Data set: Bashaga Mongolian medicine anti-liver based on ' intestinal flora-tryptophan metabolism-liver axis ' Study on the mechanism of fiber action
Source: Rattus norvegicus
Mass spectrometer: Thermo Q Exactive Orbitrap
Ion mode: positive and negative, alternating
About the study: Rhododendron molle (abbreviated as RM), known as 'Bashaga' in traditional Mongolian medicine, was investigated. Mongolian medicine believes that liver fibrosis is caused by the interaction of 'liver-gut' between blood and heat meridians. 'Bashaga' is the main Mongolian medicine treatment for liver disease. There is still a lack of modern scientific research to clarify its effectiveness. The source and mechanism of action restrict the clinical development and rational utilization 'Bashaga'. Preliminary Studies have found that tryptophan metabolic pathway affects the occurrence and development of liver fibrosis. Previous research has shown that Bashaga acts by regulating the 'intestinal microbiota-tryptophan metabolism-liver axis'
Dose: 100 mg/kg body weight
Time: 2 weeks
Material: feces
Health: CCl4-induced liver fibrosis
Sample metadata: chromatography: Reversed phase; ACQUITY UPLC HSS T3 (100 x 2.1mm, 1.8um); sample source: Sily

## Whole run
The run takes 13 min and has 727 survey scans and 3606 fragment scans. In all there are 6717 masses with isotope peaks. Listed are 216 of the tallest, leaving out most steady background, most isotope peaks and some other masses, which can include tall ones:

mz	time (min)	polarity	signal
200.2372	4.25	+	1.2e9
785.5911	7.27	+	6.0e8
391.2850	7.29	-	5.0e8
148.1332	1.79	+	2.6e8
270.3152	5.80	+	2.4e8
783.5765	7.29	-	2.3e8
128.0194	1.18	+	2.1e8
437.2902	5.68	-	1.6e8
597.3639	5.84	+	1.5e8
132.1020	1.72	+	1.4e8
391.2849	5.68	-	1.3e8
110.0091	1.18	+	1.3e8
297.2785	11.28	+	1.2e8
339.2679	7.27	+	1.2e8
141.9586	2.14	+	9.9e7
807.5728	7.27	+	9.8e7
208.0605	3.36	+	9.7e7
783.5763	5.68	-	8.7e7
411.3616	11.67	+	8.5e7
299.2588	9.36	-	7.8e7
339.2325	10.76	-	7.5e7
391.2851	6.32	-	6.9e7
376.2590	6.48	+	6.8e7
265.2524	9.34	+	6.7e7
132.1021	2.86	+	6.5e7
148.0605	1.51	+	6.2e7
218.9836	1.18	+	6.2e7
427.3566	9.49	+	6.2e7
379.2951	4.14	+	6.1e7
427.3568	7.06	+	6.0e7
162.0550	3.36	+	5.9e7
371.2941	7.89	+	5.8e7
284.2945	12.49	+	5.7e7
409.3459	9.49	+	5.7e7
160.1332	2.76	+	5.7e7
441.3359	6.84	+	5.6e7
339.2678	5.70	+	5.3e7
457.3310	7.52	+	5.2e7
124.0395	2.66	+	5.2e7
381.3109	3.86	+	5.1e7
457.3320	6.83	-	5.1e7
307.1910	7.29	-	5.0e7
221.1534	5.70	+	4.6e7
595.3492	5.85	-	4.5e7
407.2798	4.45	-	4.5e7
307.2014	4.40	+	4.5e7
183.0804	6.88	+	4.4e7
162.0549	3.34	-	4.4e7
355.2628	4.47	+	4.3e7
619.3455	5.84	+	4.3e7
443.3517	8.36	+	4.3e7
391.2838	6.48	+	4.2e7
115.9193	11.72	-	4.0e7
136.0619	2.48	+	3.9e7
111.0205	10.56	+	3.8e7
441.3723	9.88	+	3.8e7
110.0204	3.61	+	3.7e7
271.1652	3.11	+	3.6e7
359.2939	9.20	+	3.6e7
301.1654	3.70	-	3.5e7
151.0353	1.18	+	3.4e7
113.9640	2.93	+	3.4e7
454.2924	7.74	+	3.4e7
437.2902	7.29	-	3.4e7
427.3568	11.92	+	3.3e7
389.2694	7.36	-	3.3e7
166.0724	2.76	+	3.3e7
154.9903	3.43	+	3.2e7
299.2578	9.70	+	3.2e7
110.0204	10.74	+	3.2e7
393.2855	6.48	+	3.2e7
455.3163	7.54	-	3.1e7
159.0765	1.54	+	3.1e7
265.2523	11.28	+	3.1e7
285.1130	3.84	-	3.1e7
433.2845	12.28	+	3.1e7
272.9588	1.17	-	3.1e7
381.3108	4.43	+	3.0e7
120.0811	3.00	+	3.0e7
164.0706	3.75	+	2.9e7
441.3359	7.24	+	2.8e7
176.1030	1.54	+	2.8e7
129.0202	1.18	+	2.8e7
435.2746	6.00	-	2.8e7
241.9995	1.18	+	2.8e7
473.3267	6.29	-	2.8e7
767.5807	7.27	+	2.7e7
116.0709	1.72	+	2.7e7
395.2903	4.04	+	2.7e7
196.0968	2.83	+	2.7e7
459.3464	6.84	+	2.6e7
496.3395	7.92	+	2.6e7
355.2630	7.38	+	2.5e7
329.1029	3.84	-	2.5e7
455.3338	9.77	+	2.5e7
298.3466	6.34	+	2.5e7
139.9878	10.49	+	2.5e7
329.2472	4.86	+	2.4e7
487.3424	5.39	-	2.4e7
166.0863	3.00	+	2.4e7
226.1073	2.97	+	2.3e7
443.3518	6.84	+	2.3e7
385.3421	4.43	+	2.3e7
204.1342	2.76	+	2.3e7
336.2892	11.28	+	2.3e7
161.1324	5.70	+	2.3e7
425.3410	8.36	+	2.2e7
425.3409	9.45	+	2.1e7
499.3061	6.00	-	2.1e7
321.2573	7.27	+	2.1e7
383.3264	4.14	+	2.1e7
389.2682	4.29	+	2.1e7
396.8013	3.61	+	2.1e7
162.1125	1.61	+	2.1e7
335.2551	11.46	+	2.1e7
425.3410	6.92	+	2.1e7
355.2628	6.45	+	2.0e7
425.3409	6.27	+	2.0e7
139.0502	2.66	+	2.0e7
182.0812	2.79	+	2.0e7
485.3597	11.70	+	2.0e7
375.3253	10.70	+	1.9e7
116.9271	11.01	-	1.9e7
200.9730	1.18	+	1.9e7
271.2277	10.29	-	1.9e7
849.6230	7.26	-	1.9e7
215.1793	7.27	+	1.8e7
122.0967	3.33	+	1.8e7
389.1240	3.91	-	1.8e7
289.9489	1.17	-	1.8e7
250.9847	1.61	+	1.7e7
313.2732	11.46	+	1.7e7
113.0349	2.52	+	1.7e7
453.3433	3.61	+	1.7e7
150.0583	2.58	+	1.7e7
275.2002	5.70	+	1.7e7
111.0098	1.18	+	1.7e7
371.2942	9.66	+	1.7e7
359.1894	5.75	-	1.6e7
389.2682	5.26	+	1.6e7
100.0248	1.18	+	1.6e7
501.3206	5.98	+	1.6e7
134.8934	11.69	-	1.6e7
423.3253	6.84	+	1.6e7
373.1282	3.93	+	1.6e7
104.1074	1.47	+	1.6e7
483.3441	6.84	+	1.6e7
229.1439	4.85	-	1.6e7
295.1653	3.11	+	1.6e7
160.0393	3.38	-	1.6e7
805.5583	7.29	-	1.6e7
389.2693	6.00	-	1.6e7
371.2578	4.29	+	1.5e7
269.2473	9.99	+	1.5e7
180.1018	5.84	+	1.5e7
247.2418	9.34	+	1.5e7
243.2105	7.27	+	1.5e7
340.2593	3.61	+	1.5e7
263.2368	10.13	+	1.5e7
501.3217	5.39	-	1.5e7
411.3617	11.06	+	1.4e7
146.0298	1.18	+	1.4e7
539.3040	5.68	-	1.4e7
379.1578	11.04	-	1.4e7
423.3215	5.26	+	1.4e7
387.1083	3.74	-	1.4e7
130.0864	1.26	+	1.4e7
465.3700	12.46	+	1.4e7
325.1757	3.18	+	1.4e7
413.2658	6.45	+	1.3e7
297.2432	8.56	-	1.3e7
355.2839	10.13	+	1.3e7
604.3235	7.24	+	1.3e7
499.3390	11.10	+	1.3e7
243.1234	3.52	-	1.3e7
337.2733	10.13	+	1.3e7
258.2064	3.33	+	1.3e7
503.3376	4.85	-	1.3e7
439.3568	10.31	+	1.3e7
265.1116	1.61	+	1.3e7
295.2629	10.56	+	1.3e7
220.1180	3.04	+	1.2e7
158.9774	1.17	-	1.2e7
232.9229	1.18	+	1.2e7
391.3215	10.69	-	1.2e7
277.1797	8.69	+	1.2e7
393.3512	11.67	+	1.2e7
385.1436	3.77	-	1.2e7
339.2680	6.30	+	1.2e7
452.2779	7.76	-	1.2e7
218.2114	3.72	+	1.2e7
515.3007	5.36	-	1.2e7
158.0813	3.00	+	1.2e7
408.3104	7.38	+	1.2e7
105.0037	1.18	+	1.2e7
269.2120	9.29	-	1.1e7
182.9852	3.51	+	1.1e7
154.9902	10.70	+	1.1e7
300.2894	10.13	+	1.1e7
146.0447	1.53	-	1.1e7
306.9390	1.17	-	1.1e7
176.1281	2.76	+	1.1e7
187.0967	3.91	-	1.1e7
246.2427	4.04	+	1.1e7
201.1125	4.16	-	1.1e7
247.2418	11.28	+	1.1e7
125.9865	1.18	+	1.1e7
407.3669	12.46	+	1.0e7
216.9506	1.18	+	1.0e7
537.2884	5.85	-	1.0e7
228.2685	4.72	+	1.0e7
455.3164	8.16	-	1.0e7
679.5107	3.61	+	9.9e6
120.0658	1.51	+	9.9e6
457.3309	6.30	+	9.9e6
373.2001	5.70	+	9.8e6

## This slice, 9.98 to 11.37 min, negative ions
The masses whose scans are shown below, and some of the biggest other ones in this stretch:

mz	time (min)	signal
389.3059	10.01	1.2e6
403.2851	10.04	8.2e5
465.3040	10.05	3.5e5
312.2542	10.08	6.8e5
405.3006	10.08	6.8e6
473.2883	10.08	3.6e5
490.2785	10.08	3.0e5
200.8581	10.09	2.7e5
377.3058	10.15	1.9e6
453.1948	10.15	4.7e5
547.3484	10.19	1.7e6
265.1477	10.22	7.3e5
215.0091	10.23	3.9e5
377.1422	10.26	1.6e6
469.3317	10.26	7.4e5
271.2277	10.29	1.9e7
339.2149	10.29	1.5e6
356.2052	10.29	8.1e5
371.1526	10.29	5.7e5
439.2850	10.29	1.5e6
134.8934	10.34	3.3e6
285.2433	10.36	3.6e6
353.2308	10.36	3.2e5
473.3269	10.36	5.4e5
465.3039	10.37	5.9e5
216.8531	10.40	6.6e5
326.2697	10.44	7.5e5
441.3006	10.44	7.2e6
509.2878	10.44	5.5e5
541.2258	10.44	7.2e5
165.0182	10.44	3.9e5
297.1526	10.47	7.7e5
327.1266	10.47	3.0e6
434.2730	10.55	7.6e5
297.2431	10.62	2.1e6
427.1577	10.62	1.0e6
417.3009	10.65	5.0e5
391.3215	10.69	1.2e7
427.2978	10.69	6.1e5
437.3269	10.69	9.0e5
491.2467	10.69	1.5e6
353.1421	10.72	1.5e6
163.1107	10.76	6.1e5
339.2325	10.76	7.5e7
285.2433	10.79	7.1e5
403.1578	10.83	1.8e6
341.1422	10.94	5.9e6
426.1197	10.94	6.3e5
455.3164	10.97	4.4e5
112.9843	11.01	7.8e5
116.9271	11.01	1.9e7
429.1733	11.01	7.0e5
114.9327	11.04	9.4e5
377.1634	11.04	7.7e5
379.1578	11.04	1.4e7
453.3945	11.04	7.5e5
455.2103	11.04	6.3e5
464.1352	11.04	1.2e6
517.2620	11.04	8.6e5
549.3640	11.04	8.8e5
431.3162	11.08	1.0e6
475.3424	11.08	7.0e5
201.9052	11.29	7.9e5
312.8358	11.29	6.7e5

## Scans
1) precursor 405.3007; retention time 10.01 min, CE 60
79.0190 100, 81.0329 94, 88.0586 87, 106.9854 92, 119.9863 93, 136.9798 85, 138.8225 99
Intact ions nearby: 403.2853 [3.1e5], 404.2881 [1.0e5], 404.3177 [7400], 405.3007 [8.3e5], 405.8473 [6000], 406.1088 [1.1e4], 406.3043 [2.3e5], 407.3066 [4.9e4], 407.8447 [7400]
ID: Tentative composition C25H41O4-. Some main peaks are unassigned, so the spectrum may be mixed.

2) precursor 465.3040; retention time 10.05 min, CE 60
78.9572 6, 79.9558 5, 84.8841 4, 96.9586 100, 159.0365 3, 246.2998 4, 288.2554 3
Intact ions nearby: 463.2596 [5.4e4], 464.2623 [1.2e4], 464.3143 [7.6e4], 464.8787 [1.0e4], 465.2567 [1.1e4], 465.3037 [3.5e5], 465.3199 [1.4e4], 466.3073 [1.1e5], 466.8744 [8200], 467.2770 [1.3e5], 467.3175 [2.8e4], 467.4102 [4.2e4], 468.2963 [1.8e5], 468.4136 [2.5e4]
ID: Composition C27H45O4S-; not identified further.

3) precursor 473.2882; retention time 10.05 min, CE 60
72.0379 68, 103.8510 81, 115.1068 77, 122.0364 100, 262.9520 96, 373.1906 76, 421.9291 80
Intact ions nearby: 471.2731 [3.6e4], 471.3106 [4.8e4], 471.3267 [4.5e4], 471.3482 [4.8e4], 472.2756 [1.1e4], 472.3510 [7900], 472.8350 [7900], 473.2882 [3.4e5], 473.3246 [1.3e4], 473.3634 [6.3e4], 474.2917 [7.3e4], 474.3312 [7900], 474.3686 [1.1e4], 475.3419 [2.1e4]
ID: Tentative composition C26H42NaO6-. Another ion of the same compound would help confirm this. Some main peaks are unassigned, so the spectrum may be mixed.

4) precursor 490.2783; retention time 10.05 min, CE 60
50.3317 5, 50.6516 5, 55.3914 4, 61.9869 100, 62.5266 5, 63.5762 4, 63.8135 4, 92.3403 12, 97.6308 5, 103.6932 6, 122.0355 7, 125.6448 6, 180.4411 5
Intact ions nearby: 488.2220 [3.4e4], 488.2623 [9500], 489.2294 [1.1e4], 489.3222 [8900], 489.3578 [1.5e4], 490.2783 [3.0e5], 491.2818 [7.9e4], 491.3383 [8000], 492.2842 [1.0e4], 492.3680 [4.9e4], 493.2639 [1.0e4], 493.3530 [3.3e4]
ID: Tentative composition C25H41NNaO7-. Another ion of the same compound would help confirm this.

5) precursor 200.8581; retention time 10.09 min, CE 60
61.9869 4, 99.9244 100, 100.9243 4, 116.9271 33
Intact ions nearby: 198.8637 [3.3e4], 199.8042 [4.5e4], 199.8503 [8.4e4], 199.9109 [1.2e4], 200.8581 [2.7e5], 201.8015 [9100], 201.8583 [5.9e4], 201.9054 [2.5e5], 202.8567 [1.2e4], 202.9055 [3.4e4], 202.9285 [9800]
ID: Reads as inorganic or metal-containing ion. Estimated probability 0.80.

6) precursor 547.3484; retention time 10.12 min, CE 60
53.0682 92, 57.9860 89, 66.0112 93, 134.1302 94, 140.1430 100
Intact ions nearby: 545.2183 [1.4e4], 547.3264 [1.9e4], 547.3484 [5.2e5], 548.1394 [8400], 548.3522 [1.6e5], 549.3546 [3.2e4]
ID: Tentative composition C28H51O10-. This scan alone may not settle the call. Some main peaks are unassigned, so the spectrum may be mixed.

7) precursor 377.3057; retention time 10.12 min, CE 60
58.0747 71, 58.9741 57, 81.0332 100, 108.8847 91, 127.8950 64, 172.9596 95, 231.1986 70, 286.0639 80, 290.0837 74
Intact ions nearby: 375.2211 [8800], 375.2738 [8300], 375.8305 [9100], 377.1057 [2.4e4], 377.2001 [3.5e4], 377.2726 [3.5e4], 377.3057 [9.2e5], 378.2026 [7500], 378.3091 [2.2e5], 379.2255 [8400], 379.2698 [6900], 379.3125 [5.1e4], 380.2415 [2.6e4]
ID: Tentative composition C24H41O3-. Some main peaks are unassigned, so the spectrum may be mixed.

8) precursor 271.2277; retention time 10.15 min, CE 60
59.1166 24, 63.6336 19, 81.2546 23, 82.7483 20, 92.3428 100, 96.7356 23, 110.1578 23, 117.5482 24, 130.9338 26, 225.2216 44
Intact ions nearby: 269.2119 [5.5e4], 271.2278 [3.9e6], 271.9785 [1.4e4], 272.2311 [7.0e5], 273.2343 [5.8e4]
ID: Tentative composition C16H31O3-. This scan alone may not settle the call. Some main peaks are unassigned, so the spectrum may be mixed.

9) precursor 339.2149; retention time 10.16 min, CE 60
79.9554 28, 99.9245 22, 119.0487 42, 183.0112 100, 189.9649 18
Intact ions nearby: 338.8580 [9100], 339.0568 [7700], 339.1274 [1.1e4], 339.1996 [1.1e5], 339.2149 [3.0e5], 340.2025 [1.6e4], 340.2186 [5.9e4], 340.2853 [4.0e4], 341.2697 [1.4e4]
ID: Tentative composition C17H32NaO5-. Another ion of the same compound would help confirm this. Some main peaks are unassigned, so the spectrum may be mixed.

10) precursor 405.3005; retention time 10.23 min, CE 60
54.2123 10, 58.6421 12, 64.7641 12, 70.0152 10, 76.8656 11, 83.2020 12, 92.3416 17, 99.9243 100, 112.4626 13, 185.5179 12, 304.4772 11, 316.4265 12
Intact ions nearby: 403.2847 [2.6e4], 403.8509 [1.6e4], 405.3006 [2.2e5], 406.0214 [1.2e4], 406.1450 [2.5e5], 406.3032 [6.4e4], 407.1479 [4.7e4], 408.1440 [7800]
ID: Tentative composition C25H41O4-. This scan alone may not settle the call. Some main peaks are unassigned, so the spectrum may be mixed.

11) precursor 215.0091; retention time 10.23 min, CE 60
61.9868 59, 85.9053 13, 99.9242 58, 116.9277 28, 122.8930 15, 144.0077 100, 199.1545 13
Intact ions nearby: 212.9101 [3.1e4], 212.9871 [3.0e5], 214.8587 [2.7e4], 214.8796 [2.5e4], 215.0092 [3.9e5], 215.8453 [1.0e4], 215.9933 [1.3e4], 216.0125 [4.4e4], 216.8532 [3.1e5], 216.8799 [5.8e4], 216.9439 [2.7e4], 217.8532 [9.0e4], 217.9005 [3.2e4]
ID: Reads as inorganic or metal-containing ion. Estimated probability 0.80.

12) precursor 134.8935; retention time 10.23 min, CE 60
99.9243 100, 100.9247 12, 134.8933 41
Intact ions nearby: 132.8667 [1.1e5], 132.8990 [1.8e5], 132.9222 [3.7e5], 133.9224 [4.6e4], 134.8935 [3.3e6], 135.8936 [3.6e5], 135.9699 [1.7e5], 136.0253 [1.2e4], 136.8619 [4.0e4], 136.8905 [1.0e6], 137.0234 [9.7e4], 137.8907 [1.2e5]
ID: Reads as inorganic or metal-containing ion. This scan alone may not settle the call. Estimated probability 0.78.

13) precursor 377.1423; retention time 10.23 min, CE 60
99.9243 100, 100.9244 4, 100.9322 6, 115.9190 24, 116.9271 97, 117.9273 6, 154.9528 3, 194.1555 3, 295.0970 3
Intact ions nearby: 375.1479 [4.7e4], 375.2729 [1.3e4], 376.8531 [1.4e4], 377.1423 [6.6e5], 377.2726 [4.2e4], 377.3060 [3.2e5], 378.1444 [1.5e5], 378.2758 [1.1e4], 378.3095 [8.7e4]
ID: Reads as iron adduct ion (FeC16H32NO3Cl-). Estimated probability 0.59.

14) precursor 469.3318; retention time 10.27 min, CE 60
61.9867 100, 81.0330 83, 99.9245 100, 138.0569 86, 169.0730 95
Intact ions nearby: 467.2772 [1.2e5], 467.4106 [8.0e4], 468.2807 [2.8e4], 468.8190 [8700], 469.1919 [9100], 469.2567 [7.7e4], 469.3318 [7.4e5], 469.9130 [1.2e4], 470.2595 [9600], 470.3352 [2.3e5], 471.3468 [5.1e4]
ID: Tentative composition C30H45O4-. Some main peaks are unassigned, so the spectrum may be mixed.

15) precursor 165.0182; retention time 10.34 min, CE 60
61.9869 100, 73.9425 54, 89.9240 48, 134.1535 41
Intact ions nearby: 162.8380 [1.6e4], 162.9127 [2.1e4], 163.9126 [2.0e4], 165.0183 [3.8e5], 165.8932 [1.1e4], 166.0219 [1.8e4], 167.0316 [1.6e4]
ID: Reads as inorganic or metal-containing ion. Estimated probability 0.65.

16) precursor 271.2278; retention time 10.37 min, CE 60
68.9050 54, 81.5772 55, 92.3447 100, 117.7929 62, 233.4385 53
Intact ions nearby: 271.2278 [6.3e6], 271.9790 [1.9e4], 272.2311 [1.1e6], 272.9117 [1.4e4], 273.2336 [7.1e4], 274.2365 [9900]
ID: Composition C16H31O3-; not identified further. This scan alone may not settle the call. Some main peaks are unassigned, so the spectrum may be mixed.

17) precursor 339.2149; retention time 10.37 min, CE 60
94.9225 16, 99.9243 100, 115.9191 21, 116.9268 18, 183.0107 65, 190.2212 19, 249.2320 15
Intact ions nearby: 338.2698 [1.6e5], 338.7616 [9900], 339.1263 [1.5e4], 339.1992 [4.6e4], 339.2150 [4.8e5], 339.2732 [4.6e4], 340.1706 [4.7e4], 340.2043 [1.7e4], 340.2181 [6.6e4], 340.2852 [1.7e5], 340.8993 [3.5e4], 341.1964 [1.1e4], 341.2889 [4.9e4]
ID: Composition C17H32NaO5-; not identified further. Another ion of the same compound would help confirm this. Some main peaks are unassigned, so the spectrum may be mixed.

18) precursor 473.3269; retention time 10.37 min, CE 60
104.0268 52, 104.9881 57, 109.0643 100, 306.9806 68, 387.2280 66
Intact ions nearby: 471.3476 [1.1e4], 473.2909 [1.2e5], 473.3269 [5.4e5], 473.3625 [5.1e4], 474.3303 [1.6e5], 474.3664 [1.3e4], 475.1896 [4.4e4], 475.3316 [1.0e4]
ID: Tentative composition C29H45O5-. Some main peaks are unassigned, so the spectrum may be mixed.

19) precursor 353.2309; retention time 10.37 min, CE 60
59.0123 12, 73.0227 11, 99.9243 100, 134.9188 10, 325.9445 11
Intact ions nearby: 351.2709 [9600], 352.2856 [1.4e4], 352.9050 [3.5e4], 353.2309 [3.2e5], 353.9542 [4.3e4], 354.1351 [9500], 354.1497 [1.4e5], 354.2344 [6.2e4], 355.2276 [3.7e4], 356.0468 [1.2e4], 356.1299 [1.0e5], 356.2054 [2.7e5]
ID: Tentative composition C18H34NaO5-. Another ion of the same compound would help confirm this. Some main peaks are unassigned, so the spectrum may be mixed.

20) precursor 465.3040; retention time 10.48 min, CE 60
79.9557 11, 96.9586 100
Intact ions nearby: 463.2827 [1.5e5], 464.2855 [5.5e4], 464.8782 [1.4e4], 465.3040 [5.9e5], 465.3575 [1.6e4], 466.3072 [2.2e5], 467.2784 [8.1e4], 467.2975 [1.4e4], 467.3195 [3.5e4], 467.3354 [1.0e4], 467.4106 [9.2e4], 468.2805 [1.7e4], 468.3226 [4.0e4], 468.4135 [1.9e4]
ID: Composition C27H45O4S-; not identified further.

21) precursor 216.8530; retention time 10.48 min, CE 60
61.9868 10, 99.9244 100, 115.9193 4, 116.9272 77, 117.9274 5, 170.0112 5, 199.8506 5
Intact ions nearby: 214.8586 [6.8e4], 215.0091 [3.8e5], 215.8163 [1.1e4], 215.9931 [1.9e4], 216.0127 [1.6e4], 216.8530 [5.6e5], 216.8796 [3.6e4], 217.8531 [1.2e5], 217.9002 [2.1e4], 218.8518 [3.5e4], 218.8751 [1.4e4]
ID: Reads as inorganic or metal-containing ion. This scan alone may not settle the call. Estimated probability 0.78.

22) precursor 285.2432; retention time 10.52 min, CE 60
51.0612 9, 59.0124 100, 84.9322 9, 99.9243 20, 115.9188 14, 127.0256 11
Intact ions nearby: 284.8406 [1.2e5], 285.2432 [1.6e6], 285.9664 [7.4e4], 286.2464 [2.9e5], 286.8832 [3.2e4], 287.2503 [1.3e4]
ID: Tentative composition C17H33O3-. This scan alone may not settle the call.

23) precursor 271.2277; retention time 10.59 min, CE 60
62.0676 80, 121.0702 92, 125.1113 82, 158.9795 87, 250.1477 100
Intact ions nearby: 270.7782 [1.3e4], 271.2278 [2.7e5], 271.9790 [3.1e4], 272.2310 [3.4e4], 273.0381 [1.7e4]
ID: Composition C16H31O3-; not identified further. Some main peaks are unassigned, so the spectrum may be mixed.

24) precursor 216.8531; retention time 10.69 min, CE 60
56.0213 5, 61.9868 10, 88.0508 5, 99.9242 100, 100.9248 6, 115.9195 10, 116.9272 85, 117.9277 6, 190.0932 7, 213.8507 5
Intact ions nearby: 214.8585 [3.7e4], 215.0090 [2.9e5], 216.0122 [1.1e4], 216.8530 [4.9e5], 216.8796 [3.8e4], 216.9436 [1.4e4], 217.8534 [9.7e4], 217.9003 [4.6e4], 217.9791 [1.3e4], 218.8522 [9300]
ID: Reads as inorganic or metal-containing ion. Estimated probability 0.80.

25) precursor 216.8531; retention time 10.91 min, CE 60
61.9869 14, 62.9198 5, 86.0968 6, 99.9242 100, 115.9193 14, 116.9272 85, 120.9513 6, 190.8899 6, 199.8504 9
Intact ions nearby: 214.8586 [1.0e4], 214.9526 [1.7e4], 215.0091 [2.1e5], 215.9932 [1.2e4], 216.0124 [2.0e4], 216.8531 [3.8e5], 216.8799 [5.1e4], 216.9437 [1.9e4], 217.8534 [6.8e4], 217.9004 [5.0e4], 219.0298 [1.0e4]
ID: Reads as inorganic or metal-containing ion. Estimated probability 0.80.

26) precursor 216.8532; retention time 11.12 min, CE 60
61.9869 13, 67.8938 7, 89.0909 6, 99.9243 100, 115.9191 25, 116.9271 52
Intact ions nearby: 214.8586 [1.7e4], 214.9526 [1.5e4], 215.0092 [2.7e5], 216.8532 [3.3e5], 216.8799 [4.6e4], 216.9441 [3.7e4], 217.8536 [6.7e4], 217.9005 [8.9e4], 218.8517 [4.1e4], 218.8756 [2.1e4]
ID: Reads as inorganic or metal-containing ion. Estimated probability 0.80.

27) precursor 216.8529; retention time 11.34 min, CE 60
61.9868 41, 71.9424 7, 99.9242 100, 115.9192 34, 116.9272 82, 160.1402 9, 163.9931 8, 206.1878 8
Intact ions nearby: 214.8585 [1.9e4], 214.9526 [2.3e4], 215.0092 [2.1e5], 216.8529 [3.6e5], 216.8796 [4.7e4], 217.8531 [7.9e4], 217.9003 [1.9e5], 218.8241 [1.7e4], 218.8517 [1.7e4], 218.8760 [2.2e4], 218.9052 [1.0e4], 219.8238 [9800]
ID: Reads as inorganic or metal-containing ion. Estimated probability 0.80.

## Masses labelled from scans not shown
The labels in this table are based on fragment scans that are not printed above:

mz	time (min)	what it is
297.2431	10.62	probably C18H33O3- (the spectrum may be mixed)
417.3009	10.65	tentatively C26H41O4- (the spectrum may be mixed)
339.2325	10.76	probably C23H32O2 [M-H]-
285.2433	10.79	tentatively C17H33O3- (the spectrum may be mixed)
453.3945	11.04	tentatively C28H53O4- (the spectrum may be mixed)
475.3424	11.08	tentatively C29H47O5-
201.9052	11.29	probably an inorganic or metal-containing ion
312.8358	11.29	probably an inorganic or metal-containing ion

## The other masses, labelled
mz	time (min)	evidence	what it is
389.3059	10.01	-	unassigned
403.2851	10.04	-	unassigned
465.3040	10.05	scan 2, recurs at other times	probably C27H45O4S- (perhaps background, or a peak's tail)
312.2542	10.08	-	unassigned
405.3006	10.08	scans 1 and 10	tentatively C25H41O4- (the spectrum may be mixed)
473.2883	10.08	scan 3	tentatively C26H42NaO6- (the spectrum may be mixed)
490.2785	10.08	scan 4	tentatively C25H41NNaO7-
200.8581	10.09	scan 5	probably an inorganic or metal-containing ion
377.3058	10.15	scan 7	tentatively C24H41O3- (the spectrum may be mixed)
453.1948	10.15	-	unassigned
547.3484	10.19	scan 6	tentatively C28H51O10- (the spectrum may be mixed)
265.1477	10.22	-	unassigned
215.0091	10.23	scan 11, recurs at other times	probably an inorganic or metal-containing ion (perhaps background, or a peak's tail)
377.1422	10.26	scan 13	probably an iron adduct ion
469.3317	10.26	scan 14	tentatively C30H45O4- (the spectrum may be mixed)
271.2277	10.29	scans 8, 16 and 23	tentatively C16H31O3- (the spectrum may be mixed)
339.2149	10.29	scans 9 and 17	tentatively C17H32NaO5- (the spectrum may be mixed)
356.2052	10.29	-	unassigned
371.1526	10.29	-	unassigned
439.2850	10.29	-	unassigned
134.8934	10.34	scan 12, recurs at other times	probably an inorganic or metal-containing ion (perhaps background, or a peak's tail)
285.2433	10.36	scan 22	tentatively C17H33O3-
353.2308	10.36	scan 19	tentatively C18H34NaO5- (the spectrum may be mixed)
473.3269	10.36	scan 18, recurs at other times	tentatively C29H45O5- (the spectrum may be mixed) (perhaps background, or a peak's tail)
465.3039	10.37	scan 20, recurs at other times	probably C27H45O4S- (perhaps background, or a peak's tail)
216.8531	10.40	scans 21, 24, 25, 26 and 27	probably an inorganic or metal-containing ion
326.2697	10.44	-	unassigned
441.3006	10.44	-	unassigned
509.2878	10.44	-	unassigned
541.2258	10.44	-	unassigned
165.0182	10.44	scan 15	probably an inorganic or metal-containing ion
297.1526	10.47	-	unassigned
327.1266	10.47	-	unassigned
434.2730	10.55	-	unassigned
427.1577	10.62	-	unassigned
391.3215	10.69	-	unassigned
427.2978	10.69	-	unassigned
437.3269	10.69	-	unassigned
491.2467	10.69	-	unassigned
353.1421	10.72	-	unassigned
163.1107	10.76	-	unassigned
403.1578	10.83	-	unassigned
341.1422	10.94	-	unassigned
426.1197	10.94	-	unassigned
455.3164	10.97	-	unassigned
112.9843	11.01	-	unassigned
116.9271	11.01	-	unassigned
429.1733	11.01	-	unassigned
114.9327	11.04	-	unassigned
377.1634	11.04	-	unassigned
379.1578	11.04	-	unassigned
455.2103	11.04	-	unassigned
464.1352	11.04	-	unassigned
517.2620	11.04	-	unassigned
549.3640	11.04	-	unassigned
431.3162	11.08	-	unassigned